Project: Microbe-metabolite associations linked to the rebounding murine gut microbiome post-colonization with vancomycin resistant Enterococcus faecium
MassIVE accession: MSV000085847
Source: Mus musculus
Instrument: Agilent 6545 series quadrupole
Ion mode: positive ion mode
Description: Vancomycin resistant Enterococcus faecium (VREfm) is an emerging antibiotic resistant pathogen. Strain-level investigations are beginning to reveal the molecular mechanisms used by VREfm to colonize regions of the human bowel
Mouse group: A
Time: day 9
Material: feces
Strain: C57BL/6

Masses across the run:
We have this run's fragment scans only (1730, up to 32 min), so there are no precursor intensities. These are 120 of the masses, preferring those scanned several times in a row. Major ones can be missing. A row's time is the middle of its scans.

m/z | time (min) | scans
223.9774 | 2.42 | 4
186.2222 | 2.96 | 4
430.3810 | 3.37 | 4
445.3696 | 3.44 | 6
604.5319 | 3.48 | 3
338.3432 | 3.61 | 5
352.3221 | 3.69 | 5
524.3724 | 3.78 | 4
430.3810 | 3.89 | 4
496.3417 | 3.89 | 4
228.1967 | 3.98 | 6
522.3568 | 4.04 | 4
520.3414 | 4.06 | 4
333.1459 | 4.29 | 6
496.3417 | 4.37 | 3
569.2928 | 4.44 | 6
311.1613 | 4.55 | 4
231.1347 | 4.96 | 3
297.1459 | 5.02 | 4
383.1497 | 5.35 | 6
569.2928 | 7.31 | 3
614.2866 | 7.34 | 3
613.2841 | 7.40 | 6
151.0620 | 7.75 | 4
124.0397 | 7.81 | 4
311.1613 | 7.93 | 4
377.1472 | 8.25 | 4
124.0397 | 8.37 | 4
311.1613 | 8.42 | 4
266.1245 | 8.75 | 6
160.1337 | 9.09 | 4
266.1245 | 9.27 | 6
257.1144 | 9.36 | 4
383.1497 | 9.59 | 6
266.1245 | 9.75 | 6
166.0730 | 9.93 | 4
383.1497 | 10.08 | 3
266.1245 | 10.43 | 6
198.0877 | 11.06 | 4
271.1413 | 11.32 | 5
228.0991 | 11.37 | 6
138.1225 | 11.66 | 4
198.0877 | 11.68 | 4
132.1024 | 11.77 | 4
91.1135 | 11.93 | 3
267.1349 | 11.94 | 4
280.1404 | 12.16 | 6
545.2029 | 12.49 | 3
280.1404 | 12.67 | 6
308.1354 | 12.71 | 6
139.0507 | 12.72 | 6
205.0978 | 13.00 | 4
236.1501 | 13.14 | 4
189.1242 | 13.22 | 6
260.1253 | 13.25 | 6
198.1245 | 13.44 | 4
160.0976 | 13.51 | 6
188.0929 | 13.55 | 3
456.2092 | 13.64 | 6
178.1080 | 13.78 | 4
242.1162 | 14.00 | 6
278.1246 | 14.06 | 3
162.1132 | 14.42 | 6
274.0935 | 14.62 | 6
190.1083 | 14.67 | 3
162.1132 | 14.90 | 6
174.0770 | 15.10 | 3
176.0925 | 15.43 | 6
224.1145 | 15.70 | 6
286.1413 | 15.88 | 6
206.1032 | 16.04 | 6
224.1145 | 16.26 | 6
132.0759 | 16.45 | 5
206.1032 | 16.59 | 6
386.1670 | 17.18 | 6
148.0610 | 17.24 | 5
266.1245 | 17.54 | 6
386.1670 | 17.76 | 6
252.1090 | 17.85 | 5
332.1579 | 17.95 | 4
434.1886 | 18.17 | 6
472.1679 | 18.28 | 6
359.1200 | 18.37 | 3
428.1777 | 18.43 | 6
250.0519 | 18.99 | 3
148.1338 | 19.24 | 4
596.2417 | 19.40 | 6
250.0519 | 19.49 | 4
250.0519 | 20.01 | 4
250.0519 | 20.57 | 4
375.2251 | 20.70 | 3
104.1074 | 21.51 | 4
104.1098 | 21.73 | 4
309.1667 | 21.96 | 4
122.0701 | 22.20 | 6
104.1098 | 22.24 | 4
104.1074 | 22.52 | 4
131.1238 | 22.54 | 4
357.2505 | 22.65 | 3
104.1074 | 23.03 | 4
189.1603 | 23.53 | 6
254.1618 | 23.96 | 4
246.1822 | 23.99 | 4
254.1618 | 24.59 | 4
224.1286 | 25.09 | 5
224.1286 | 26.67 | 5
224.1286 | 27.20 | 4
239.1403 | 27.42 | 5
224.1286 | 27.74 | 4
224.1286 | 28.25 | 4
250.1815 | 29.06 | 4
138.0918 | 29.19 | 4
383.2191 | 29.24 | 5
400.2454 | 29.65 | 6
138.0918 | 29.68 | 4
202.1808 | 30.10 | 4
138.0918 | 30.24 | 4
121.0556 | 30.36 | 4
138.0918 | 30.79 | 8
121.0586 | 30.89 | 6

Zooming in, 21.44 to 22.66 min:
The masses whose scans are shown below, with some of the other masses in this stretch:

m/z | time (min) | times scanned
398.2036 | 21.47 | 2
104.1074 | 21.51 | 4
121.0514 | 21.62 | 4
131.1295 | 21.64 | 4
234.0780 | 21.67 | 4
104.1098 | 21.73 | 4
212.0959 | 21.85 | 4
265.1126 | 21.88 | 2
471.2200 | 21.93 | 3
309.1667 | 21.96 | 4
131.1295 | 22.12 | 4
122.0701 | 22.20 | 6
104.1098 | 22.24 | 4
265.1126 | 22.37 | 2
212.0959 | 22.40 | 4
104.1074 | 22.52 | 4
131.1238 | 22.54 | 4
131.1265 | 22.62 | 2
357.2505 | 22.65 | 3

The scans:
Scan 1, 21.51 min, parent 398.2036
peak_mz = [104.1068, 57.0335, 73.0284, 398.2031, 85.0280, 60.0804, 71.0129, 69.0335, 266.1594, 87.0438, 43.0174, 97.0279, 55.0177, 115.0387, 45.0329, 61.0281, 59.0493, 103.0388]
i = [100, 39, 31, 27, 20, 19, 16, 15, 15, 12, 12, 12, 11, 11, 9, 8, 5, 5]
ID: Precursor ion composition C16H32NO10+; no structure assigned.
Peak assignments:
43.0174 C2H3O+
45.0329 C2H5O+
55.0177 C3H3O+
57.0335 C3H5O+
59.0493 C3H7O+
61.0281 C2H5O2+
69.0335 C4H5O+
71.0129 C3H3O2+
73.0284 C3H5O2+
85.0280 C4H5O2+
87.0438 C4H7O2+
97.0279 C5H5O2+
103.0388 C4H7O3+
115.0387 C5H7O3+
266.1594 C11H24NO6+
398.2031 precursor

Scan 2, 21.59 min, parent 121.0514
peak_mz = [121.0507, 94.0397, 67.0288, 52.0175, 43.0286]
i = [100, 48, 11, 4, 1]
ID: [M+H]+ of C5H4N4, probably Purine, c1ncc2nc[nH]c2n1. Confidence 0.86.
Candidates for C5H4N4 [M+H]+, with the chance of each:
Purine, c1ncc2nc[nH]c2n1, p=0.86
not listed, p=0.14
Peak assignments:
52.0175 C3H2N+
67.0288 C3H3N2+
94.0397 C4H4N3+
121.0507 precursor

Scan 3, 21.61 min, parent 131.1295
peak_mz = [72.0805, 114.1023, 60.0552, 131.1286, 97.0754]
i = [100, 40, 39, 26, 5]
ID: [M+H]+ of C5H14N4; probably Agmatine, N=C(N)NCCCCN or a near isomer. Confidence 0.87.
Candidates for C5H14N4 [M+H]+, with the chance of each:
Agmatine, N=C(N)NCCCCN, p=0.47
not listed, p=0.53
Peak assignments:
72.0805 C4H10N+
114.1023 C5H12N3+
131.1286 precursor

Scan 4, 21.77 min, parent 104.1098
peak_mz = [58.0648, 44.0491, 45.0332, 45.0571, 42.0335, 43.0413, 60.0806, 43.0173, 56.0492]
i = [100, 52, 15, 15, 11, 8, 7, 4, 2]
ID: No formula scored well. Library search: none.

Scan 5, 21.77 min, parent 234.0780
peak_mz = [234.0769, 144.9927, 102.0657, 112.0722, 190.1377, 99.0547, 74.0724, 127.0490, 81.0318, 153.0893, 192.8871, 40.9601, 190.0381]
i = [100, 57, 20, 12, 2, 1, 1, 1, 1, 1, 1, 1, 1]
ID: Tentatively C[N+](C)(CCO)CCCS(=O)(=O)[O-] (C7H17NO4S, [M+Na]+). Confidence 0.68. Likely class: Organic sulfonic acids and derivatives.
Candidates for C7H17NO4S [M+Na]+, with the chance of each:
C[N+](C)(CCO)CCCS(=O)(=O)[O-], p=0.68
not listed, p=0.32
Peak assignments:
112.0722 C4H11NNaO+
144.9927 C3H6NaO3S+
234.0769 precursor

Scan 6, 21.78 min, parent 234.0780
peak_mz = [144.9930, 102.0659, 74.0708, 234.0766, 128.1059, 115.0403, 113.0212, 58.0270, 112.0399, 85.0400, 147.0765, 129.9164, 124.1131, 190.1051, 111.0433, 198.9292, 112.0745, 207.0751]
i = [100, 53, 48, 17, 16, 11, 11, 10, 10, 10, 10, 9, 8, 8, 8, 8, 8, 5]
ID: Likely formula C7H17NO4S ([M+Na]+, ion C7H17NNaO4S+). Confidence 0.89. Likely class: Organic sulfonic acids and derivatives. This scan alone may not settle the call.
Candidates for C7H17NO4S [M+Na]+, with the chance of each:
C[N+](C)(CCO)CCCS(=O)(=O)[O-], p=0.37
not listed, p=0.63
Peak assignments:
111.0433 C6H7O2+
112.0399 C5H6NO2+
112.0745 C6H10NO+
113.0212 C3H6NaO3+
128.1059 C7H14NO+
144.9930 C3H6NaO3S+
234.0766 precursor

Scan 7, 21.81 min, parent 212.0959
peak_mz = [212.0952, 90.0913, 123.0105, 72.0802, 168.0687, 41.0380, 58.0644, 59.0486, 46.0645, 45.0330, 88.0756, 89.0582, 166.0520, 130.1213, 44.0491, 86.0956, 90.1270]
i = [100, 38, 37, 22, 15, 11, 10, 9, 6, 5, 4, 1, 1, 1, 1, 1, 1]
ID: The ion is C7H18NO4S+. Confidence 1.00.
Peak assignments:
41.0380 C3H5+
45.0330 C2H5O+
46.0645 C2H8N+
58.0644 C3H8N+
59.0486 C3H7O+
72.0802 C4H10N+
88.0756 C4H10NO+
90.0913 C4H12NO+
123.0105 C3H7O3S+
168.0687 C5H14NO3S+
212.0952 precursor

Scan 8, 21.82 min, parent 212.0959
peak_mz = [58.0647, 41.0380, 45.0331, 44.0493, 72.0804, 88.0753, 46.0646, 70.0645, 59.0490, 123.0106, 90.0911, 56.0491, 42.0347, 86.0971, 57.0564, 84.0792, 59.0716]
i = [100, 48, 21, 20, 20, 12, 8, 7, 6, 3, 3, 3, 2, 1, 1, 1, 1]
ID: [M]+ of C7H18NO4S, probably C[N+](C)(CCO)CCCS(=O)(=O)[O-]. Confidence 0.81.
Candidates for C7H17NO4S [M]+, with the chance of each:
C[N+](C)(CCO)CCCS(=O)(=O)[O-], p=0.81
not listed, p=0.19
Peak assignments:
41.0380 C3H5+
44.0493 C2H6N+
45.0331 C2H5O+
46.0646 C2H8N+
58.0647 C3H8N+ dimethyliminium
59.0490 C3H7O+
70.0645 C4H8N+
72.0804 C4H10N+
88.0753 C4H10NO+

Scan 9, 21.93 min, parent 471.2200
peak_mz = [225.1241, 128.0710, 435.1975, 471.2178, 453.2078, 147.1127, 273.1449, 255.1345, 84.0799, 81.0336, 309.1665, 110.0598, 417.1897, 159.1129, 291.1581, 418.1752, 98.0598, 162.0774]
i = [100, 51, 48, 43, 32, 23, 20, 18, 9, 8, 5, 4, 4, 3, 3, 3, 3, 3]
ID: The ion is C18H35N2O12+. Confidence 0.99.
Peak assignments:
81.0336 C5H5O+
84.0799 C5H10N+
128.0710 C6H10NO2+
147.1127 C6H15N2O2+
435.1975 C18H31N2O10+
453.2078 C18H33N2O11+
471.2178 precursor

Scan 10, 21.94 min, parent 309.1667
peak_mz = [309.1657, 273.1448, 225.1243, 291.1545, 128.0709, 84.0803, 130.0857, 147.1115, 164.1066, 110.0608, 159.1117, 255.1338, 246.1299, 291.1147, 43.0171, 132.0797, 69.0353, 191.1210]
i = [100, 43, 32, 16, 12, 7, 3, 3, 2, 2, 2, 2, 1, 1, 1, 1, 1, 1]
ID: Tentatively fructosyl-lysine, NC(CCCCNCC(=O)C(O)C(O)C(O)CO)C(=O)O (C12H24N2O7, [M+H]+). Confidence 0.65. Likely class: Carboxylic acids and derivatives.
Candidates for C12H24N2O7 [M+H]+, with the chance of each:
fructosyl-lysine, NC(CCCCNCC(=O)C(O)C(O)C(O)CO)C(=O)O, p=0.65
NC(CCCCNC(C=O)C(O)C(O)C(O)CO)C(=O)O, p=0.04
NC(CCCCNCC1(O)OCC(O)C(O)C1O)C(=O)O, p=0.03
NCCCCC(NCC(=O)C(O)C(O)C(O)CO)C(=O)O, p=0.03
not listed, p=0.25
Peak assignments:
84.0803 C5H10N+
110.0608 C6H8NO+
128.0709 C6H10NO2+
130.0857 C6H12NO2+
147.1115 C6H15N2O2+
164.1066 C10H14NO+
273.1448 C12H21N2O5+
291.1545 C12H23N2O6+
309.1657 precursor

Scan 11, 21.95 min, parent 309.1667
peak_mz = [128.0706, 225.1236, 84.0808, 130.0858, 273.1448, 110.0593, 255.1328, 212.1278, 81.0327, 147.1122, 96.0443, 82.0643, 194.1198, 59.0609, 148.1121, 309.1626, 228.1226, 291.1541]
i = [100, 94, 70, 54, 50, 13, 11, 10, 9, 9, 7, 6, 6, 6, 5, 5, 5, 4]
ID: [M+H]+ of C12H24N2O7, probably fructosyl-lysine, NC(CCCCNCC(=O)C(O)C(O)C(O)CO)C(=O)O. Confidence 0.80. Likely class: Carboxylic acids and derivatives.
Candidates for C12H24N2O7 [M+H]+, with the chance of each:
fructosyl-lysine, NC(CCCCNCC(=O)C(O)C(O)C(O)CO)C(=O)O, p=0.80
not listed, p=0.20
Peak assignments:
59.0609 C2H7N2+
81.0327 C5H5O+
82.0643 C5H8N+
84.0808 C5H10N+
96.0443 C5H6NO+
110.0593 C6H8NO+
128.0706 C6H10NO2+
130.0858 C6H12NO2+ (*CCCCC(N)C(=O)O)
147.1122 C6H15N2O2+ (*NCCCCC(N)C(=O)O)
148.1121 C10H14N+
212.1278 C11H18NO3+
225.1236 C11H17N2O3+
228.1226 C11H18NO4+
255.1328 C12H19N2O4+
273.1448 C12H21N2O5+
291.1541 C12H23N2O6+
309.1626 precursor

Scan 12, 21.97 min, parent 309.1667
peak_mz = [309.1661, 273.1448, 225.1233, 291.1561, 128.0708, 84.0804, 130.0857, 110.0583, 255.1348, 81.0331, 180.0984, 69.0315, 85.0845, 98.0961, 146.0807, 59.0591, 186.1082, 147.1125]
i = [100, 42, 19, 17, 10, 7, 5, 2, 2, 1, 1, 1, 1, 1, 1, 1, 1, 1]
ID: Tentatively fructosyl-lysine, NC(CCCCNCC(=O)C(O)C(O)C(O)CO)C(=O)O (C12H24N2O7, [M+H]+). Confidence 0.65. Likely class: Carboxylic acids and derivatives.
Candidates for C12H24N2O7 [M+H]+, with the chance of each:
fructosyl-lysine, NC(CCCCNCC(=O)C(O)C(O)C(O)CO)C(=O)O, p=0.65
NC(CCCCNC(C=O)C(O)C(O)C(O)CO)C(=O)O, p=0.04
NC(CCCCNCC1(O)OCC(O)C(O)C1O)C(=O)O, p=0.03
NCCCCC(NCC(=O)C(O)C(O)C(O)CO)C(=O)O, p=0.03
not listed, p=0.25
Peak assignments:
84.0804 C5H10N+
128.0708 C6H10NO2+
130.0857 C6H12NO2+
225.1233 C11H17N2O3+
273.1448 C12H21N2O5+
309.1661 precursor

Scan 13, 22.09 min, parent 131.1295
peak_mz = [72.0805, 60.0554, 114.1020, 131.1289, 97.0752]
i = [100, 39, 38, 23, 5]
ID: [M+H]+ of C5H14N4; probably Agmatine, N=C(N)NCCCCN or a near isomer. Confidence 0.87. Likely class: Organonitrogen compounds.
Candidates for C5H14N4 [M+H]+, with the chance of each:
Agmatine, N=C(N)NCCCCN, p=0.47
not listed, p=0.53
Peak assignments:
72.0805 C4H10N+
114.1020 C5H12N3+
131.1289 precursor

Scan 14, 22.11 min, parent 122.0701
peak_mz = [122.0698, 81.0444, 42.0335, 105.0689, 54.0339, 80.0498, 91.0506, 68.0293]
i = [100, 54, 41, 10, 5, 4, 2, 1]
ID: Small ions: 81.0444 C4H5N2+, 54.0339 C3H4N+, 42.0335 C2H4N+. No formula scored well. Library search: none.

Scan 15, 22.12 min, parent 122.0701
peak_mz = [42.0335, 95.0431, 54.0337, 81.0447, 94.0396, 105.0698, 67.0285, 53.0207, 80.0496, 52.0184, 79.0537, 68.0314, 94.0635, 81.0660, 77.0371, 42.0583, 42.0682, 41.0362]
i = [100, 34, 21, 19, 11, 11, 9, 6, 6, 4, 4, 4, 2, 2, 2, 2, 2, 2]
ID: Small ions: 94.0396 C4H4N3+, 81.0447 C4H5N2+, 80.0496 C5H6N+, 67.0285 C3H3N2+, 54.0337 C3H4N+, 42.0335 C2H4N+. No formula scored well. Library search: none.

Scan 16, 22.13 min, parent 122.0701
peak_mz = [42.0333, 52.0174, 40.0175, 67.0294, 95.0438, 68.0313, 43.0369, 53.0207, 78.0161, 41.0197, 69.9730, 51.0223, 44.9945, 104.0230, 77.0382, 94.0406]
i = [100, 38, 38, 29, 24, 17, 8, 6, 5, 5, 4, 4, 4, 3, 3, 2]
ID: Small ions: 67.0294 C3H3N2+, 42.0333 C2H4N+. No formula scored well. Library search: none.

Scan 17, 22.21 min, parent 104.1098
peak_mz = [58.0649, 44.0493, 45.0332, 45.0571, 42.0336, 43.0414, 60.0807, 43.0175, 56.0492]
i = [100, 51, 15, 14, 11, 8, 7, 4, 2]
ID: No formula scored well. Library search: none.

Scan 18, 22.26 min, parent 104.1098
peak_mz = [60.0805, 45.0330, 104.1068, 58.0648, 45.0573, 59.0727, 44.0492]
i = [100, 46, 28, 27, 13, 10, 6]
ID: No formula scored well. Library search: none.

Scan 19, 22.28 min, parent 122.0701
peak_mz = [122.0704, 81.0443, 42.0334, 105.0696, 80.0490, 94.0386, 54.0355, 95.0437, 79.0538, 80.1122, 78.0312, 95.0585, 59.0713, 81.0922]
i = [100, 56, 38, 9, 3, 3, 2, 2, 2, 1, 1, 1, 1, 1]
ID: Small ions: 81.0443 C4H5N2+, 80.0490 C5H6N+, 42.0334 C2H4N+. No formula scored well. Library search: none.

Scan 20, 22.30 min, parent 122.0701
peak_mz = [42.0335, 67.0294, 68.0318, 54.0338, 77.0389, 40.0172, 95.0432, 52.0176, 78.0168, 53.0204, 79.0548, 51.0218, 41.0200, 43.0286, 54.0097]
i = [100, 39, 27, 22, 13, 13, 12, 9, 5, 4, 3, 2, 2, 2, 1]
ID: Small ions: 67.0294 C3H3N2+, 54.0338 C3H4N+, 52.0176 C3H2N+, 42.0335 C2H4N+. No formula scored well. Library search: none.

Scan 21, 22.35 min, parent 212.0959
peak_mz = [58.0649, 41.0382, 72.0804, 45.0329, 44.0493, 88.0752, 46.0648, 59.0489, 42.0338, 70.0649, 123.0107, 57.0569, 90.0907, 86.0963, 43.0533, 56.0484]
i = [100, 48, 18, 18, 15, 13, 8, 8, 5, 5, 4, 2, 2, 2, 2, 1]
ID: [M]+ of C7H18NO4S, probably C[N+](C)(CCO)CCCS(=O)(=O)[O-]. Confidence 0.81. Likely class: Organic sulfonic acids and derivatives.
Candidates for C7H17NO4S [M]+, with the chance of each:
C[N+](C)(CCO)CCCS(=O)(=O)[O-], p=0.81
not listed, p=0.19
Peak assignments:
41.0382 C3H5+
42.0338 C2H4N+
44.0493 C2H6N+
45.0329 C2H5O+
46.0648 C2H8N+
58.0649 C3H8N+ dimethyliminium
59.0489 C3H7O+
70.0649 C4H8N+
72.0804 C4H10N+
88.0752 C4H10NO+

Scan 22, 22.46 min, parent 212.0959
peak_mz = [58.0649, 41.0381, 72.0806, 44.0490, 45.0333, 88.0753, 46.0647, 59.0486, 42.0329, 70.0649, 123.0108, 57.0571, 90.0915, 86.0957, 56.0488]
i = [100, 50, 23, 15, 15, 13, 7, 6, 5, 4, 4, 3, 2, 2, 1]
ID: [M]+ of C7H18NO4S, probably C[N+](C)(CCO)CCCS(=O)(=O)[O-]. Confidence 0.81. Likely class: Organic sulfonic acids and derivatives.
Candidates for C7H17NO4S [M]+, with the chance of each:
C[N+](C)(CCO)CCCS(=O)(=O)[O-], p=0.81
not listed, p=0.19
Peak assignments:
41.0381 C3H5+
42.0329 C2H4N+
44.0490 C2H6N+
45.0333 C2H5O+
46.0647 C2H8N+
58.0649 C3H8N+ dimethyliminium
59.0486 C3H7O+
70.0649 C4H8N+
72.0806 C4H10N+
88.0753 C4H10NO+
123.0108 C3H7O3S+

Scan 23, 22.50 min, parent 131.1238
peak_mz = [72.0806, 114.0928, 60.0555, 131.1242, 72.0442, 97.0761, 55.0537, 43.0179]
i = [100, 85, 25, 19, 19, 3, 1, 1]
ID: No formula scored well. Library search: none.

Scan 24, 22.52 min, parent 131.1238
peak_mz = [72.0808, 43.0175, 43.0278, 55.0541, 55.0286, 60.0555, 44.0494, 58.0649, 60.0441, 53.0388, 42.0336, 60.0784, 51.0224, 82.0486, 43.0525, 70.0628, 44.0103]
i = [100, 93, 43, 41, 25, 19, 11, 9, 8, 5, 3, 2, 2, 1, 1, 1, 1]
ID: No formula scored well. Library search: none.

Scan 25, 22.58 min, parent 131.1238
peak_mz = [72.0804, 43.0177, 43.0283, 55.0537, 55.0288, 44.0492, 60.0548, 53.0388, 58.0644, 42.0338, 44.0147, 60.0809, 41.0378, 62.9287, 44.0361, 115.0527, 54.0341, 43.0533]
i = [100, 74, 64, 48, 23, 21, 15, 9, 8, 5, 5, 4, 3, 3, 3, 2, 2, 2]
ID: No formula scored well. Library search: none.

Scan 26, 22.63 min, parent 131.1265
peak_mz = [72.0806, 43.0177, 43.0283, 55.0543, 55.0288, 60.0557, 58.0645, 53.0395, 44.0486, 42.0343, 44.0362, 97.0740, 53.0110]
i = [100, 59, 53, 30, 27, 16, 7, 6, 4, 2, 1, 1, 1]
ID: No formula scored well. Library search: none.

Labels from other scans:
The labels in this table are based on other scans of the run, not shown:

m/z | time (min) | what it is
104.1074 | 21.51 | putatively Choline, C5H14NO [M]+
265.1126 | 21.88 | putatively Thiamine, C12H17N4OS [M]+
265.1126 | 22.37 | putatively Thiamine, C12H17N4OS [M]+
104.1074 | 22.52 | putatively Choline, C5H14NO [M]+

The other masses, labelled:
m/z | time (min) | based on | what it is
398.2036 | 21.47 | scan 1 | C16H32NO10+
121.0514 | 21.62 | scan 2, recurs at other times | likely Purine, C5H4N4 [M+H]+ (perhaps background, or a peak's tail)
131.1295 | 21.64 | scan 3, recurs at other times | likely Agmatine or an isomer, C5H14N4 [M+H]+ (perhaps background, or a peak's tail)
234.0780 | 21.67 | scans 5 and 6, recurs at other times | tentatively C[N+](C)(CCO)CCCS(=O)(=O)[O-], C7H17NO4S [M+Na]+, usually a lab contaminant (perhaps background, or a peak's tail)
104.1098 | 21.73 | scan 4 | unassigned
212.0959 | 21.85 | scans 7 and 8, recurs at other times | likely C[N+](C)(CCO)CCCS(=O)(=O)[O-], C7H18NO4S [M]+, usually a lab contaminant (perhaps background, or a peak's tail)
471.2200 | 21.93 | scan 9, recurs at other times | C18H35N2O12+ (perhaps background, or a peak's tail)
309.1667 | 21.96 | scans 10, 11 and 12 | likely fructosyl-lysine, C12H24N2O7 [M+H]+
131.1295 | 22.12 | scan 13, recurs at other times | likely Agmatine or an isomer, C5H14N4 [M+H]+ (perhaps background, or a peak's tail)
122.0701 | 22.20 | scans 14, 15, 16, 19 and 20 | unassigned
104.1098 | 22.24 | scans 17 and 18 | unassigned
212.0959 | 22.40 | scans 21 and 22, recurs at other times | likely C[N+](C)(CCO)CCCS(=O)(=O)[O-], C7H18NO4S [M]+, usually a lab contaminant (perhaps background, or a peak's tail)
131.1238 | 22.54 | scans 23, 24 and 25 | unassigned
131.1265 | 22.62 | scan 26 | unassigned
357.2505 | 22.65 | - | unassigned